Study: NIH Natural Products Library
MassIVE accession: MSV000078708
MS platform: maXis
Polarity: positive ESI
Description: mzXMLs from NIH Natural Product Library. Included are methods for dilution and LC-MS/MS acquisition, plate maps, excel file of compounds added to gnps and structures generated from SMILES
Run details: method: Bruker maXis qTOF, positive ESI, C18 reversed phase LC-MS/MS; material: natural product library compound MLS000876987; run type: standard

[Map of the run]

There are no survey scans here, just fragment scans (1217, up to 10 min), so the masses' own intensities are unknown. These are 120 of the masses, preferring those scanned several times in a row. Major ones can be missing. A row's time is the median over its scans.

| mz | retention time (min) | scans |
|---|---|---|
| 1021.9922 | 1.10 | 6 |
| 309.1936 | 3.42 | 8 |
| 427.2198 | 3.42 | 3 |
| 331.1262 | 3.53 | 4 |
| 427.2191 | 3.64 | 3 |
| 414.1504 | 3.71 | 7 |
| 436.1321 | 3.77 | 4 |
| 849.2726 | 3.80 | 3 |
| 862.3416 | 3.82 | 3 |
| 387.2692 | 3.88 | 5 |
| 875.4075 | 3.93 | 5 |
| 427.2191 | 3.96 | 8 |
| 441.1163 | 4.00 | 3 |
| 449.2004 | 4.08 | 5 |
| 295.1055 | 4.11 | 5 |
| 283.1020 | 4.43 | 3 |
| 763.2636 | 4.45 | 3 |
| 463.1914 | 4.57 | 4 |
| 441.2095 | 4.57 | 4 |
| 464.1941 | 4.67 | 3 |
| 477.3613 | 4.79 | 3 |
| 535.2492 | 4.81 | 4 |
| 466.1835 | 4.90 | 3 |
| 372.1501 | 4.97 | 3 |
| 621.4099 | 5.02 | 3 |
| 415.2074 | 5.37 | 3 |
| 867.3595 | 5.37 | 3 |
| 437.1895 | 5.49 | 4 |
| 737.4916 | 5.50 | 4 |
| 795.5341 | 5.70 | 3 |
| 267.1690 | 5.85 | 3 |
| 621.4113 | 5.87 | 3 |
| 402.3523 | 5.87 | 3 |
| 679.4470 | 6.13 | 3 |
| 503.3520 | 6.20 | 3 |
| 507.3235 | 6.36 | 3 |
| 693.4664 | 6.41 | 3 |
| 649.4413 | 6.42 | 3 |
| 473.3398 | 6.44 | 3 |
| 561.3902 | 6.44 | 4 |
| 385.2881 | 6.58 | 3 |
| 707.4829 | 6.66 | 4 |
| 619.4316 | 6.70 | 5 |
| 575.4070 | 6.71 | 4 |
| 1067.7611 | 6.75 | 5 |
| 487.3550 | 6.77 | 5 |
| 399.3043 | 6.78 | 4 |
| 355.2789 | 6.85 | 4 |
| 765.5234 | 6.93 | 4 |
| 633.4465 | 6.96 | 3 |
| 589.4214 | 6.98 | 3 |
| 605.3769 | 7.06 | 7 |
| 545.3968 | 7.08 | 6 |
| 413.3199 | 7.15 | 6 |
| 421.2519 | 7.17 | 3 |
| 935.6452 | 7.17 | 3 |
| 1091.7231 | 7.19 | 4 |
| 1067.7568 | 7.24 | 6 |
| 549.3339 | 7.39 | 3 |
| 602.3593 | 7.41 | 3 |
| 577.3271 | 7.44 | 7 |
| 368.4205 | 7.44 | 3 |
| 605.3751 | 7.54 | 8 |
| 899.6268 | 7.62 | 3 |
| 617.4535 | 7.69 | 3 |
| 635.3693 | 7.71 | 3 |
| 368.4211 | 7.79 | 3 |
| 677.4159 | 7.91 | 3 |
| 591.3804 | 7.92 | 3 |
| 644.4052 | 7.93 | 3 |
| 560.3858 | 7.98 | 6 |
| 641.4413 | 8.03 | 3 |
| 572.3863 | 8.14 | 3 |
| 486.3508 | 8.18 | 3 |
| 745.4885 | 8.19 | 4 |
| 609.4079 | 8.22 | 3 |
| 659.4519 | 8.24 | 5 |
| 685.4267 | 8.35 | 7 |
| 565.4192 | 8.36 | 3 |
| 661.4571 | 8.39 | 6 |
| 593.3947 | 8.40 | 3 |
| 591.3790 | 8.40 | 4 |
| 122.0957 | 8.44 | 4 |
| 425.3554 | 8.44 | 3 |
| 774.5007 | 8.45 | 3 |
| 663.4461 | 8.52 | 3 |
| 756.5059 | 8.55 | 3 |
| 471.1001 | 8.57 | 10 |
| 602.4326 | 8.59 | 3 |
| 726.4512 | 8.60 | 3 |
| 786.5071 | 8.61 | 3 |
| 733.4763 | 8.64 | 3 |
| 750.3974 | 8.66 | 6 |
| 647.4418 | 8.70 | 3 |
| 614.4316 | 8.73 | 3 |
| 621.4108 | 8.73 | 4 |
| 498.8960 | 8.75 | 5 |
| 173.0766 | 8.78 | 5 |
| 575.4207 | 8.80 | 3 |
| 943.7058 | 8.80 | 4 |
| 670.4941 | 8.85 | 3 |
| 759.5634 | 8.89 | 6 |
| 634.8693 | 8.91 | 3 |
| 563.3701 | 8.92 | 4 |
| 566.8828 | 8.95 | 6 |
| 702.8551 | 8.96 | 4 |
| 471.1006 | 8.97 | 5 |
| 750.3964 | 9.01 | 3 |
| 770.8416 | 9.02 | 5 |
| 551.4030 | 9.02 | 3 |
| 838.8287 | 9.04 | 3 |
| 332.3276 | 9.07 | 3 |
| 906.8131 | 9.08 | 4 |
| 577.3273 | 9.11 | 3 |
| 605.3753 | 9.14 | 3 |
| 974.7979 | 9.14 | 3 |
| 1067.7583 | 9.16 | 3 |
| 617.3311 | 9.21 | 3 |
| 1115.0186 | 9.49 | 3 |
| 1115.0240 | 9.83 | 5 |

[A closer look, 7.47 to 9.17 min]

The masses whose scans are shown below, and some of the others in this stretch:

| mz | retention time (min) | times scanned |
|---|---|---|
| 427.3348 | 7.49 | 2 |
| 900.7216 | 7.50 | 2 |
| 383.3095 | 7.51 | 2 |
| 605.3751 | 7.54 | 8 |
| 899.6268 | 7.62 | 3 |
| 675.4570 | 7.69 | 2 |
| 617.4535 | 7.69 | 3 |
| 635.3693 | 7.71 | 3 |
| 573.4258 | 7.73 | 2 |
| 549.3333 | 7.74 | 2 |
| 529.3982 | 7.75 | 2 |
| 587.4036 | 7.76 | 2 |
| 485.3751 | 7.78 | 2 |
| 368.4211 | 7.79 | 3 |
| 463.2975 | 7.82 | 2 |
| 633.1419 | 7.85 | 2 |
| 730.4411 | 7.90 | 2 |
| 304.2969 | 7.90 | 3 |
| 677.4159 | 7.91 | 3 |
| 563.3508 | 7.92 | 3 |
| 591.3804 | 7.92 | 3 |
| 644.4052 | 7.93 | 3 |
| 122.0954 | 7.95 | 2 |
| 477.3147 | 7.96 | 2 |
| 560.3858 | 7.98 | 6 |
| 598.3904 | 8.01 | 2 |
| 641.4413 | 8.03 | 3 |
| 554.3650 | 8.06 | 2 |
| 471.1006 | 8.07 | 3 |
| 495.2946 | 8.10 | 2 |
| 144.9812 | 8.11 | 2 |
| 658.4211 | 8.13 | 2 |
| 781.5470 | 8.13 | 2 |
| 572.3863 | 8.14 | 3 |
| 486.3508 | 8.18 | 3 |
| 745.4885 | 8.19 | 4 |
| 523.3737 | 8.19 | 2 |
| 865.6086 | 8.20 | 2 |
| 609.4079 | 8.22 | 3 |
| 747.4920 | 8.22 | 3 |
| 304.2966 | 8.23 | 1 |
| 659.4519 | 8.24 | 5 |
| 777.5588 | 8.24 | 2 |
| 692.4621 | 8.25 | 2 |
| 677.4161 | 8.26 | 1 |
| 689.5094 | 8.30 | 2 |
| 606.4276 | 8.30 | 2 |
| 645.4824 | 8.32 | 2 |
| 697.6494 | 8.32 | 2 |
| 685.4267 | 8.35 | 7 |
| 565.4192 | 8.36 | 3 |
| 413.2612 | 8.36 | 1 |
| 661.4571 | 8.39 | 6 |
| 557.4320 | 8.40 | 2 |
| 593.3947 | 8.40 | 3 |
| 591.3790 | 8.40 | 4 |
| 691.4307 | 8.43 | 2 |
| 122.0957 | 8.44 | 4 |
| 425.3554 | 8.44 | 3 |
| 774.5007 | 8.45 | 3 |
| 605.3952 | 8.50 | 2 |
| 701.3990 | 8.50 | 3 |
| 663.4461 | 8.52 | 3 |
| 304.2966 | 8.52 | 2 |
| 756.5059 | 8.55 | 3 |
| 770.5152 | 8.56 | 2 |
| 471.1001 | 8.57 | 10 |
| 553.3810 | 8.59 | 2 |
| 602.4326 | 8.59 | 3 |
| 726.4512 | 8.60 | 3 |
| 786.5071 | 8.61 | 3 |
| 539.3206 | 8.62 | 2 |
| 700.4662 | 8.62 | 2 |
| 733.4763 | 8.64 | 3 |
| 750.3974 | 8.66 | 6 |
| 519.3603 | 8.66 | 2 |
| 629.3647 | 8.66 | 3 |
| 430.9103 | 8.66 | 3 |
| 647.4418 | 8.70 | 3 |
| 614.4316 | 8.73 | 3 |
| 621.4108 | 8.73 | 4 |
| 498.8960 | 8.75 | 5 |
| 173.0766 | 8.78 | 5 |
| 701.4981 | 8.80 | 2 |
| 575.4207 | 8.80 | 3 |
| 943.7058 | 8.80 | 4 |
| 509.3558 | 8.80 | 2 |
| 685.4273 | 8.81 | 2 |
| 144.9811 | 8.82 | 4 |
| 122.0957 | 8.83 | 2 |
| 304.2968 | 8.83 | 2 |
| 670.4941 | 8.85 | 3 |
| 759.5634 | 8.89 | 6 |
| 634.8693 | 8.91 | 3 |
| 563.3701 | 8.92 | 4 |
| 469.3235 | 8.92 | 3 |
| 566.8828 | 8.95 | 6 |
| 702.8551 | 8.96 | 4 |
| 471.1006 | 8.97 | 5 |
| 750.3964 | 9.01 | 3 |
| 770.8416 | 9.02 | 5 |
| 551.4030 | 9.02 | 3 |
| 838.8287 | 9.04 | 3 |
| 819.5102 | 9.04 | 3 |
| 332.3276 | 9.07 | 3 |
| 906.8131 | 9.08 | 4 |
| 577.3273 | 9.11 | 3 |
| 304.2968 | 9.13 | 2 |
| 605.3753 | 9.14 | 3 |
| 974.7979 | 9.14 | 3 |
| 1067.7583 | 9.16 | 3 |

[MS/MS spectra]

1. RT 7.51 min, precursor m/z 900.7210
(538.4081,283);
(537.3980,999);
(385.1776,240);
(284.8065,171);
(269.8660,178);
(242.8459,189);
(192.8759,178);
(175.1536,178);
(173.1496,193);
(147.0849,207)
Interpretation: Not annotated.

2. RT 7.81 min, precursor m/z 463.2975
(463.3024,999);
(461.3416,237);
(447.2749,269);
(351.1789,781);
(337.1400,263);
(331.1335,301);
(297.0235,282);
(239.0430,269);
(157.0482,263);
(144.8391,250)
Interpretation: Unassigned.

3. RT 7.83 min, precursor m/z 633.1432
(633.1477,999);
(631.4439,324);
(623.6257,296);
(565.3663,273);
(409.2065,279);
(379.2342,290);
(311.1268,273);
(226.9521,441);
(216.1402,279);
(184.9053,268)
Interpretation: Best ion formula, uncertain: C27H30NaO16+. A better scan would help confirm this. Much of the strong signal is not assigned to this ion.

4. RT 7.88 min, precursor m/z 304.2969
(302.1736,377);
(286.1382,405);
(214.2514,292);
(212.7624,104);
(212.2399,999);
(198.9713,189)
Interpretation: Best ion formula, uncertain: C21H38N+. Class: Benzene and substituted derivatives. A better scan would help confirm this.
Annotated peaks:
  m/z 214.2514 C14H32N+ (loss of C7H6)
  m/z 212.2399 C14H30N+ (loss of C7H8)

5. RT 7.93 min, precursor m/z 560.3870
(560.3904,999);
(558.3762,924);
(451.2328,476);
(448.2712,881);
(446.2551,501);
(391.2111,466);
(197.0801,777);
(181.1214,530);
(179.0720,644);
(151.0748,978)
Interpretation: Best ion formula, uncertain: C31H55NNaO6+. A better scan would help confirm this.
Annotated peaks:
  m/z 560.3904 precursor
  m/z 448.2712 C23H39NNaO6+
  m/z 446.2551 C23H37NNaO6+
  m/z 391.2111 C20H32NaO6+
  m/z 179.0720 C10H11O3+

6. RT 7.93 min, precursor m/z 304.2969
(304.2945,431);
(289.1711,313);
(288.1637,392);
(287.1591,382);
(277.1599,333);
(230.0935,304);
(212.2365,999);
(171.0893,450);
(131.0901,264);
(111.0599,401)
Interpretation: Best ion formula, uncertain: C21H38N+. A better scan would help confirm this. Much of the strong signal is not assigned to this ion.

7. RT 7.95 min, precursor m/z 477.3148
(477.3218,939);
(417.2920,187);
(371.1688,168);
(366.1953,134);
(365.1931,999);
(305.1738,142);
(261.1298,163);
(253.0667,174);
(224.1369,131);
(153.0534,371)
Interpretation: Likely formula C26H46O6 ([M+Na]+, ion C26H46NaO6+). A better scan would help confirm this.
Annotated peaks:
  m/z 477.3218 precursor
  m/z 365.1931 C18H30NaO6+
  m/z 305.1738 C16H26NaO4+

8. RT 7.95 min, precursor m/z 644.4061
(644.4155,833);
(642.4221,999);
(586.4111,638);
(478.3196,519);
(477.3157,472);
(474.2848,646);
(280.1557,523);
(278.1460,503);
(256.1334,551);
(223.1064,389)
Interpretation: Unknown.

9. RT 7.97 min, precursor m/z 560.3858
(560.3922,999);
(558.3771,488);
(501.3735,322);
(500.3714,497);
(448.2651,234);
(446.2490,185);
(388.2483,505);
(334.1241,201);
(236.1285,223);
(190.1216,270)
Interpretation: Best ion formula, uncertain: C31H55NNaO6+. A better scan would help confirm this.
Annotated peaks:
  m/z 560.3922 precursor
  m/z 500.3714 C29H51NNaO4+ (loss of C2H4O2)
  m/z 448.2651 C23H39NNaO6+
  m/z 446.2490 C23H37NNaO6+
  m/z 388.2483 C21H35NNaO4+
  m/z 334.1241 C15H21NNaO6+

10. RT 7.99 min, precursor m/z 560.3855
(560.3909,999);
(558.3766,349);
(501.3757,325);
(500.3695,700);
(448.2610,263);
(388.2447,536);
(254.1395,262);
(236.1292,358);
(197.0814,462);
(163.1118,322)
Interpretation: Best ion formula, uncertain: C31H55NNaO6+. A better scan would help confirm this.
Annotated peaks:
  m/z 560.3909 precursor
  m/z 500.3695 C29H51NNaO4+ (loss of C2H4O2)
  m/z 388.2447 C21H35NNaO4+
  m/z 197.0814 C10H13O4+
  m/z 163.1118 C11H15O+

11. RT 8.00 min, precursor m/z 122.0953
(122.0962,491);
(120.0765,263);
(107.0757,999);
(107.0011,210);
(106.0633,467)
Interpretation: The ion is C8H12N+. A better scan would help confirm this. Much of the strong signal is not assigned to this ion.

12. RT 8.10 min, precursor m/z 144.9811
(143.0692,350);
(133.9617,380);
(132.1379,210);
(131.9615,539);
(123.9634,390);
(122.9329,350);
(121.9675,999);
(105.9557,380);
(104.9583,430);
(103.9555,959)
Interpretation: Likely inorganic or metal-containing ion.

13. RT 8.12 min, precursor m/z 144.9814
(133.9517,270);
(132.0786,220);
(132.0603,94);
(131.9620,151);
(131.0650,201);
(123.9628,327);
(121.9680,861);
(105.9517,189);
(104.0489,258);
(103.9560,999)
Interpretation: Likely inorganic or metal-containing ion.

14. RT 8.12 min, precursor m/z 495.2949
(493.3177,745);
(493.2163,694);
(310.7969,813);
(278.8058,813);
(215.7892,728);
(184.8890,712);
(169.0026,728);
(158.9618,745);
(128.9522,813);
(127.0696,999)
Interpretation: Best ion formula, uncertain: C27H43O8+. The call may need more than this one scan. Much of the strong signal is not assigned to this ion.

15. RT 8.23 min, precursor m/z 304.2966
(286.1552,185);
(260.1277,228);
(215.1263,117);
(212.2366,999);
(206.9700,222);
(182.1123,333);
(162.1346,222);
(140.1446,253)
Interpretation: Best ion formula, uncertain: C21H38N+. A better scan would help confirm this.

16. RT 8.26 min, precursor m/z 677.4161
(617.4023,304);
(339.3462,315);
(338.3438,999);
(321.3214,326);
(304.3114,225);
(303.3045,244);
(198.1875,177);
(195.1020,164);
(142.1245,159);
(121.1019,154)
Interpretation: Neutral losses: C2H4O2 to 617.4023.

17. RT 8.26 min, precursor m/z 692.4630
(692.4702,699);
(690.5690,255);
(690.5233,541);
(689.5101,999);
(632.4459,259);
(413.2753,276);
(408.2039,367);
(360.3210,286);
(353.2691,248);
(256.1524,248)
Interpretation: Neutral losses: C2H4O2 to 632.4459.

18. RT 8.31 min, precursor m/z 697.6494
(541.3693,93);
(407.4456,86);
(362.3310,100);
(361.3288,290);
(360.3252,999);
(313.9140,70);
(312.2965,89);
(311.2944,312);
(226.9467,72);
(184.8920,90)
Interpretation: Best ion formula, uncertain: C44H86N2NaO2+. This ion alone may not settle the call.
Annotated peaks:
  m/z 311.2944 C20H39O2+

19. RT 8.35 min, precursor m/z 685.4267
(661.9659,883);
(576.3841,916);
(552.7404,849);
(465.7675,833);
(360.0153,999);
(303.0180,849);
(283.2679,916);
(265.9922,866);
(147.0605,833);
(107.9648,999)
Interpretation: Best ion formula, uncertain: C42H63NaO4P+. This ion alone may not settle the call.

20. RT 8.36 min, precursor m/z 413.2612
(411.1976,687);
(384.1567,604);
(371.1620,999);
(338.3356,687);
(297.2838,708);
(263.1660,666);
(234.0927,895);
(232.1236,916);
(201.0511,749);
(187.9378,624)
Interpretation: Best ion formula, uncertain: C24H38NaO4+. This ion alone may not settle the call. Much of the strong signal is not assigned to this ion.

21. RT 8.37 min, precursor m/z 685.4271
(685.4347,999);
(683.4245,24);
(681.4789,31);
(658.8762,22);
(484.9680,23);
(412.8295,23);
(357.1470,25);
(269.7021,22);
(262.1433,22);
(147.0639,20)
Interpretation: Best ion formula, uncertain: C42H63NaO4P+. This ion alone may not settle the call.

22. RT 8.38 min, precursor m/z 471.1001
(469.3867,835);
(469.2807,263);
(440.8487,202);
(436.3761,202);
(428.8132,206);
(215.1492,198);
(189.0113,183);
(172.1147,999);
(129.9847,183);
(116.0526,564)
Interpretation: Unassigned.

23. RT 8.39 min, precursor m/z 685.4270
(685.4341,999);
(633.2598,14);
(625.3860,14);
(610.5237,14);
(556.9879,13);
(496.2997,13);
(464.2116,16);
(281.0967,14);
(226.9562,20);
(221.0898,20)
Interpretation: Best ion formula, uncertain: C42H63NaO4P+. This ion alone may not settle the call.

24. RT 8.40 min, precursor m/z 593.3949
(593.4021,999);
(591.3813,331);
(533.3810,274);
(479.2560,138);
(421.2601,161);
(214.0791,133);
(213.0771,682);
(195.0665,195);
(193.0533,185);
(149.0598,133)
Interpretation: Neutral losses: C2H4O2 to 533.3810.

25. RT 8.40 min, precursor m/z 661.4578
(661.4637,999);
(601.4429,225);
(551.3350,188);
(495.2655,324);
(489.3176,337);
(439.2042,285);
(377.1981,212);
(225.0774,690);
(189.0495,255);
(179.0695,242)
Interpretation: Neutral losses: C2H4O2 to 601.4429.

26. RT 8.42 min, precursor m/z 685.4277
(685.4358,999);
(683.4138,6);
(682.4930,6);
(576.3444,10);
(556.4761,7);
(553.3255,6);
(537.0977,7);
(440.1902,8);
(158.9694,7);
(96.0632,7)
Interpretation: Best ion formula, uncertain: C42H63NaO4P+. This ion alone may not settle the call.

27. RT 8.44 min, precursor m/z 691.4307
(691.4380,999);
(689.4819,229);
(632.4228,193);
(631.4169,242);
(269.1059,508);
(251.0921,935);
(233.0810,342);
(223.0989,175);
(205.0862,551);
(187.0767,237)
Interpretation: Neutral losses: C2H4O2 to 631.4169. Candidate ion formulas, none certain: C39H64O8P+ 0.15.

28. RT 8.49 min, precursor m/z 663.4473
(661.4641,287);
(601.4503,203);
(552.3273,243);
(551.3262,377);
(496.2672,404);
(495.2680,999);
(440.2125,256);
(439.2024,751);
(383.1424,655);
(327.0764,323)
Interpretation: Best ion formula, uncertain: C42H64O4P+. Class: Organic phosphoric acids and derivatives.
Annotated peaks:
  m/z 551.3262 C34H48O4P+
  m/z 495.2680 C30H40O4P+
  m/z 439.2024 C26H32O4P+
  m/z 383.1424 C22H24O4P+
  m/z 327.0764 C18H16O4P+
Chance of each structure for C42H63O4P [M+H]+:
  Tris(2,4-di-tert-butylphenyl)phosphate, CC(C)(C)c1ccc(OP(=O)(Oc2ccc(C(C)(C)C)cc2C(C)(C)C)Oc2ccc(C(C)(C)C)cc2C(C)(C)C)c(C(C)(C)C)c1 23%
  something else 77%

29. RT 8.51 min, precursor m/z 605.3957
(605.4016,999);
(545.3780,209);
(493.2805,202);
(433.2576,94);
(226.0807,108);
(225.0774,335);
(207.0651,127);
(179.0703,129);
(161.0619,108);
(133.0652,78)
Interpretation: Best ion formula, uncertain: C33H58NaO8+.
Annotated peaks:
  m/z 605.4016 precursor
  m/z 545.3780 C31H54NaO6+ (loss of C2H4O2)
  m/z 493.2805 C25H42NaO8+
  m/z 433.2576 C23H38NaO6+
  m/z 225.0774 C11H13O5+
  m/z 161.0619 C10H9O2+
  m/z 133.0652 C9H9O+

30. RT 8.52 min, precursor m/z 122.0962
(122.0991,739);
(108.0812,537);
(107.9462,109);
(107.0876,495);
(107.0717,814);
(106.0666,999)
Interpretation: Candidate ion formulas, none certain: C8H12N+ 0.79. The first would be C8H11N as [M+H]+. Under C8H12N+: peaks explained: 108.0812 C7H10N+, 106.0666 C7H8N+.

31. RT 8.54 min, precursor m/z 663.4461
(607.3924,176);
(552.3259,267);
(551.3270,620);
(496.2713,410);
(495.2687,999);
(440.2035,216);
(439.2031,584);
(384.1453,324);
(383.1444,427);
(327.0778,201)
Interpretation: [M+H]+ of C42H63O4P, probably Tris(2,4-di-tert-butylphenyl)phosphate, CC(C)(C)c1ccc(OP(=O)(Oc2ccc(C(C)(C)C)cc2C(C)(C)C)Oc2ccc(C(C)(C)C)cc2C(C)(C)C)c(C(C)(C)C)c1. Class: Organic phosphoric acids and derivatives.
Annotated peaks:
  m/z 607.3924 C38H56O4P+ (loss of C4H8)
  m/z 551.3270 C34H48O4P+
  m/z 495.2687 C30H40O4P+
  m/z 439.2031 C26H32O4P+
  m/z 383.1444 C22H24O4P+
Chance of each structure for C42H63O4P [M+H]+:
  Tris(2,4-di-tert-butylphenyl)phosphate, CC(C)(C)c1ccc(OP(=O)(Oc2ccc(C(C)(C)C)cc2C(C)(C)C)Oc2ccc(C(C)(C)C)cc2C(C)(C)C)c(C(C)(C)C)c1 79%
  something else 21%

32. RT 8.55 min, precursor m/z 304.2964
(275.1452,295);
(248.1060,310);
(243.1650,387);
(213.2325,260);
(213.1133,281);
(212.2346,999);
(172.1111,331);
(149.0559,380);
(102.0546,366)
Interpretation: Best ion formula, uncertain: C21H38N+. A better scan would help confirm this. Much of the strong signal is not assigned to this ion.

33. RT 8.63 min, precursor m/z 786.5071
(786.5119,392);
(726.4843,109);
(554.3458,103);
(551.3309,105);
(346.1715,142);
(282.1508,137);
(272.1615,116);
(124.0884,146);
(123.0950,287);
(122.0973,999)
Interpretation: Neutral losses: C2H4O2 to 726.4843. By mass alone: 122.0973 C8H12N+.

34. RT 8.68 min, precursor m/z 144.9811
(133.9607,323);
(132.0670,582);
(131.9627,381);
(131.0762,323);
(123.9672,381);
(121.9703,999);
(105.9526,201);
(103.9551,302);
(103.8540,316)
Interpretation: Likely inorganic or metal-containing ion. A better scan would help confirm this.

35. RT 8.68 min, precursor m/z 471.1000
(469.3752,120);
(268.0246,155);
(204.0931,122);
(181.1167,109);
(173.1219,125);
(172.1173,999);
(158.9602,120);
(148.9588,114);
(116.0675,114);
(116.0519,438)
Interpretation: Neutral losses: C8H13NO5 to 268.0246.

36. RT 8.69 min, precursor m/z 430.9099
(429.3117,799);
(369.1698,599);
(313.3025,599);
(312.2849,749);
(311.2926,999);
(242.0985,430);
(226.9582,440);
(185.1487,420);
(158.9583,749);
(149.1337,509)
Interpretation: By mass alone: 149.1337 C11H17+.

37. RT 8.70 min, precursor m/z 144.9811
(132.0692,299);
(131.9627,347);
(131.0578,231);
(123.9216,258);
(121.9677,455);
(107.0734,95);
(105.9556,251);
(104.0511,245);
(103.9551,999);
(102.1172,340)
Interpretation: Likely iron adduct ion: FeC3H7NO2+. A better scan would help confirm this.

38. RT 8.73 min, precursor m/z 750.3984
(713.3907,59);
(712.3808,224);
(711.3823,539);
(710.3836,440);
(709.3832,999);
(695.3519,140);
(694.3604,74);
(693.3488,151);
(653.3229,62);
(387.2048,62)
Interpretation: Candidate ion formulas, none certain: C46H56NO8+ 0.21.

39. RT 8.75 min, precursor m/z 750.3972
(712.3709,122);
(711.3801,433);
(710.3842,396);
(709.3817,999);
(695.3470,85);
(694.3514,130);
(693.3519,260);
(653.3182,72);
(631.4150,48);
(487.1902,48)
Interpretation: Candidate ion formulas, none certain: C46H56NO8+ 0.21.

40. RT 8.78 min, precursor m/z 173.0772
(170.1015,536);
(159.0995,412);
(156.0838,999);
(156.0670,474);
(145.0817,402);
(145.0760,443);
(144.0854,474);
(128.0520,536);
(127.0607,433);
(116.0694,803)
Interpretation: Neutral losses: CO to 145.0817. By mass alone: 116.0694 C5H10NO2+.

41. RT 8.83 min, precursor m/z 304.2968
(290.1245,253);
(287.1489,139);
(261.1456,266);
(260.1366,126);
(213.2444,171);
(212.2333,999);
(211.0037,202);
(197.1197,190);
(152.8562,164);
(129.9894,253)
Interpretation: Best ion formula, uncertain: C21H38N+. A better scan would help confirm this. Much of the strong signal is not assigned to this ion.

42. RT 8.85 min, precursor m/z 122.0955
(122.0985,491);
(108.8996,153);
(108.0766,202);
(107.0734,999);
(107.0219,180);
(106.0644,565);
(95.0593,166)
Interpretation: [M+H]+ of C8H11N; best candidate, uncertain: N,N-Dimethylaniline, CN(C)c1ccccc1. Class: Pyridines and derivatives.
Annotated peaks:
  m/z 122.0985 precursor
  m/z 106.0644 C7H8N+ (loss of CH4)
Chance of each structure for C8H11N [M+H]+:
  N,N-Dimethylaniline, CN(C)c1ccccc1 57%
  2,4,6-Trimethylpyridine, Cc1cc(C)nc(C)c1 5%
  something else 38%

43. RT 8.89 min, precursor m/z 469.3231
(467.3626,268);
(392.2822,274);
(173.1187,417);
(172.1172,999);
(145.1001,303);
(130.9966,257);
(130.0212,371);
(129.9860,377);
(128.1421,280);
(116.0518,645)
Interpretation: By mass alone: 128.1421 C8H18N+.

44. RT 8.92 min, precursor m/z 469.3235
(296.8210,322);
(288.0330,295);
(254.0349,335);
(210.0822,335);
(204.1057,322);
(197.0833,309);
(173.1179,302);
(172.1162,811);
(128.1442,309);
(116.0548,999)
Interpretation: By mass alone: 128.1442 C8H18N+.

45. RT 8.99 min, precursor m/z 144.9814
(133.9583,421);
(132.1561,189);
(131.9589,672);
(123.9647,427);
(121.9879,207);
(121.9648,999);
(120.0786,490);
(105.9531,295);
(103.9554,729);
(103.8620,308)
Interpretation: Likely inorganic or metal-containing ion. A better scan would help confirm this.

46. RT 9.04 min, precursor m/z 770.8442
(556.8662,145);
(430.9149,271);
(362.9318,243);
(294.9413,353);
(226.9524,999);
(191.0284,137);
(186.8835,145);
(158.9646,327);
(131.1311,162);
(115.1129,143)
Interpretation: By mass alone: 131.1311 C5H15N4+.

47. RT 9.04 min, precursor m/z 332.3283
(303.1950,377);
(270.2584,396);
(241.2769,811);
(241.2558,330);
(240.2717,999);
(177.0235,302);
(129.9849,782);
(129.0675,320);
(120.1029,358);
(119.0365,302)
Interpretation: Tentatively Benzyl-dimethyl-tetradecylammonium, CCCCCCCCCCCCCC[N+](C)(C)Cc1ccccc1 or a related isomer (C23H42N, [M]+). Much of the strong signal is not assigned to this ion.

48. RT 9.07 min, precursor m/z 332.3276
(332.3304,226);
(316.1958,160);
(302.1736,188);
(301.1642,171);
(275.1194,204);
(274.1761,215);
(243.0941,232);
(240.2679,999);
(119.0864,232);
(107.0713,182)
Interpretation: Tentatively Benzyl-dimethyl-tetradecylammonium, CCCCCCCCCCCCCC[N+](C)(C)Cc1ccccc1 or a related isomer (C23H42N, [M]+).

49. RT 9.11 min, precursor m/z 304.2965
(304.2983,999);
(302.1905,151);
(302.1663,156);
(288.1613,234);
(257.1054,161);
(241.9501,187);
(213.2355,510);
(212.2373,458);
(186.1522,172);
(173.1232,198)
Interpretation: Best ion formula, uncertain: C21H38N+. A better scan would help confirm this. Much of the strong signal is not assigned to this ion.

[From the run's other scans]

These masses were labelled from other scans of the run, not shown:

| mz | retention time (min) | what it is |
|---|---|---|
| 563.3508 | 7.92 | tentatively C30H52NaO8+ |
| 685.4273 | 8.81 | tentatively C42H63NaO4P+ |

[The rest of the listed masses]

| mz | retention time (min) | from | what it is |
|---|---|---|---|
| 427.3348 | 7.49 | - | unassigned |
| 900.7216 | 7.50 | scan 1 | unassigned |
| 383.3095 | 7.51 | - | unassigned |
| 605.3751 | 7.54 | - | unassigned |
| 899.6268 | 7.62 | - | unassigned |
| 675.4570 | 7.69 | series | likely an ethoxylated polymer, in a series 44.026 Da apart in neutral mass |
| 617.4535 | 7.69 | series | likely an ethoxylated polymer, in a series 44.026 Da apart in neutral mass |
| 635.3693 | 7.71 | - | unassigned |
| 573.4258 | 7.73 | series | likely an ethoxylated polymer, in a series 44.026 Da apart in neutral mass |
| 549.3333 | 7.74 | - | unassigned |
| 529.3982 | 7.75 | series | likely an ethoxylated polymer, in a series 44.026 Da apart in neutral mass |
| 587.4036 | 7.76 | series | likely an ethoxylated polymer, in a series 44.026 Da apart in neutral mass |
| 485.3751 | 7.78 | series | likely an ethoxylated polymer, in a series 44.026 Da apart in neutral mass |
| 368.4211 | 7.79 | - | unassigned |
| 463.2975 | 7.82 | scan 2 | unassigned |
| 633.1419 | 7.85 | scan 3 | tentatively C27H30NaO16+ (the spectrum may be mixed) |
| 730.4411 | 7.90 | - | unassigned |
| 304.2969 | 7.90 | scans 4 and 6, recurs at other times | tentatively C21H38N+ (perhaps background, or a peak's tail) |
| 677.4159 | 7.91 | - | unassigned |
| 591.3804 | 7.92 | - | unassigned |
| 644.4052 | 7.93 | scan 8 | unassigned |
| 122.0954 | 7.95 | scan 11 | probably C8H12N+ (the spectrum may be mixed) |
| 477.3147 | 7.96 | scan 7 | probably C26H46O6 [M+Na]+ |
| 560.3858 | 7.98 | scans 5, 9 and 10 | tentatively C31H55NNaO6+ |
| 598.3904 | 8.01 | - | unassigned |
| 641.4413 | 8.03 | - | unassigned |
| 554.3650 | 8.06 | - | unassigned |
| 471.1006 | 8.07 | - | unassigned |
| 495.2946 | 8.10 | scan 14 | tentatively C27H43O8+ (the spectrum may be mixed) |
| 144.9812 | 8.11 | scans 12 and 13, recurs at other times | probably an inorganic or metal-containing ion (perhaps background, or a peak's tail) |
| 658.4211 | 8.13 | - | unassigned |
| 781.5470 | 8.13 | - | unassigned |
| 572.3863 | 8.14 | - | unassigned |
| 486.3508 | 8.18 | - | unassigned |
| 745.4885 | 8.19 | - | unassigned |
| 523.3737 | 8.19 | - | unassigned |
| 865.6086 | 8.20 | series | likely an ethoxylated polymer, in a series 44.026 Da apart in neutral mass |
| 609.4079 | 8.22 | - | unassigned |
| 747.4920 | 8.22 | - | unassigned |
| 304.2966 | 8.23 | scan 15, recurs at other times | tentatively C21H38N+ (perhaps background, or a peak's tail) |
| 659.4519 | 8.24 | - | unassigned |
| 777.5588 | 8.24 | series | likely an ethoxylated polymer, in a series 44.026 Da apart in neutral mass |
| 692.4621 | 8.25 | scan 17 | unassigned |
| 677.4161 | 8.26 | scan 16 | unassigned |
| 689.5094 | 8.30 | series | likely an ethoxylated polymer, in a series 44.026 Da apart in neutral mass |
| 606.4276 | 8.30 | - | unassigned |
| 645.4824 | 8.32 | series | likely an ethoxylated polymer, in a series 44.026 Da apart in neutral mass |
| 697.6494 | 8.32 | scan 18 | tentatively C44H86N2NaO2+ |
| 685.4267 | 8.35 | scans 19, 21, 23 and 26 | tentatively C42H63NaO4P+ |
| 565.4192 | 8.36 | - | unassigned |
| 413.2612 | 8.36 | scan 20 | tentatively C24H38NaO4+ (the spectrum may be mixed) |
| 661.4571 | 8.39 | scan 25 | unassigned |
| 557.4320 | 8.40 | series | likely an ethoxylated polymer, in a series 44.026 Da apart in neutral mass |
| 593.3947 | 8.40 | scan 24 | unassigned |
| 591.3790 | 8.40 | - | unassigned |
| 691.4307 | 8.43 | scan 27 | unassigned |
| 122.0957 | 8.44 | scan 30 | unassigned |
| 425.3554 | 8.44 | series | likely an ethoxylated polymer, in a series 44.026 Da apart in neutral mass |
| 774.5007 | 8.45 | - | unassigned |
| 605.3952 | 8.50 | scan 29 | tentatively C33H58NaO8+ |
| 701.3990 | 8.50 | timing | probably [M+K]+ of the molecule that gives 663.4461 (likely Tris(2,4-di-tert-butylphenyl)phosphate), usually a lab contaminant |
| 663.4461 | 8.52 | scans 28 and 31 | likely Tris(2,4-di-tert-butylphenyl)phosphate, C42H63O4P [M+H]+, usually a lab contaminant |
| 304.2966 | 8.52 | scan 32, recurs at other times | tentatively C21H38N+ (the spectrum may be mixed) (perhaps background, or a peak's tail) |
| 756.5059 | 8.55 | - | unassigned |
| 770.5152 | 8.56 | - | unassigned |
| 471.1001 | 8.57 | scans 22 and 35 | unassigned |
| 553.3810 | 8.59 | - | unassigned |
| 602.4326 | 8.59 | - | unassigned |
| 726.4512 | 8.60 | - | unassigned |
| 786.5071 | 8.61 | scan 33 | unassigned |
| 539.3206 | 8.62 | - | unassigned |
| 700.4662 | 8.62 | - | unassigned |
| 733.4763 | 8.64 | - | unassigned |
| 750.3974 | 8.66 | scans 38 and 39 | unassigned |
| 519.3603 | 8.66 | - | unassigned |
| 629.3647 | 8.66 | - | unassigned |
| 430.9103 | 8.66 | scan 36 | unassigned |
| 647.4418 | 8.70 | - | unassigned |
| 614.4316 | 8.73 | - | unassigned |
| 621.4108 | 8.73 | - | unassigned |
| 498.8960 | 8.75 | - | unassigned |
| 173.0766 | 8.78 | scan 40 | unassigned |
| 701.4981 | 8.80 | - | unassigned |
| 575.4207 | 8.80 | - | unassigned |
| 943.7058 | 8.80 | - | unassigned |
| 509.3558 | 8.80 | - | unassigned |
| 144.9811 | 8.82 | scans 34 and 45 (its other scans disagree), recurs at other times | probably an inorganic or metal-containing ion (perhaps background, or a peak's tail) |
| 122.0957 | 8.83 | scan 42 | tentatively N,N-Dimethylaniline, C8H11N [M+H]+, usually a lab contaminant |
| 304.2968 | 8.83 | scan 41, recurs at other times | tentatively C21H38N+ (the spectrum may be mixed) (perhaps background, or a peak's tail) |
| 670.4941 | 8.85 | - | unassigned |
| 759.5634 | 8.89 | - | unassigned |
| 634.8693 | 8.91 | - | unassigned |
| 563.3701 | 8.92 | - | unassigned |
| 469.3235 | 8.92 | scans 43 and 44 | unassigned |
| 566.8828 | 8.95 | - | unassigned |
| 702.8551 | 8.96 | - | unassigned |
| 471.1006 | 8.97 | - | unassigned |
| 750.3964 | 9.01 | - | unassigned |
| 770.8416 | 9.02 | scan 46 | unassigned |
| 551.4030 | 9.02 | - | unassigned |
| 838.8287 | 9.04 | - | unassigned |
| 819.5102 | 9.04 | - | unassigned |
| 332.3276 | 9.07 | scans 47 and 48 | tentatively Benzyl-dimethyl-tetradecylammonium or an isomer, C23H42N [M]+ (the spectrum may be mixed), usually a lab contaminant |
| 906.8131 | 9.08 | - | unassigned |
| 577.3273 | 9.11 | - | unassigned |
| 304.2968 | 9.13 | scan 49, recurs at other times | tentatively C21H38N+ (the spectrum may be mixed) (perhaps background, or a peak's tail) |
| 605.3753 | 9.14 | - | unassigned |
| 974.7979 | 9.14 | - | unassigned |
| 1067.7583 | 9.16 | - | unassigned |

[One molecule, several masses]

- At 8.52 min, 2 masses probably come from one molecule, likely Tris(2,4-di-tert-butylphenyl)phosphate (C42H63O4P), usually a lab contaminant: 663.4461 [M+H]+ and 701.3990 [M+K]+.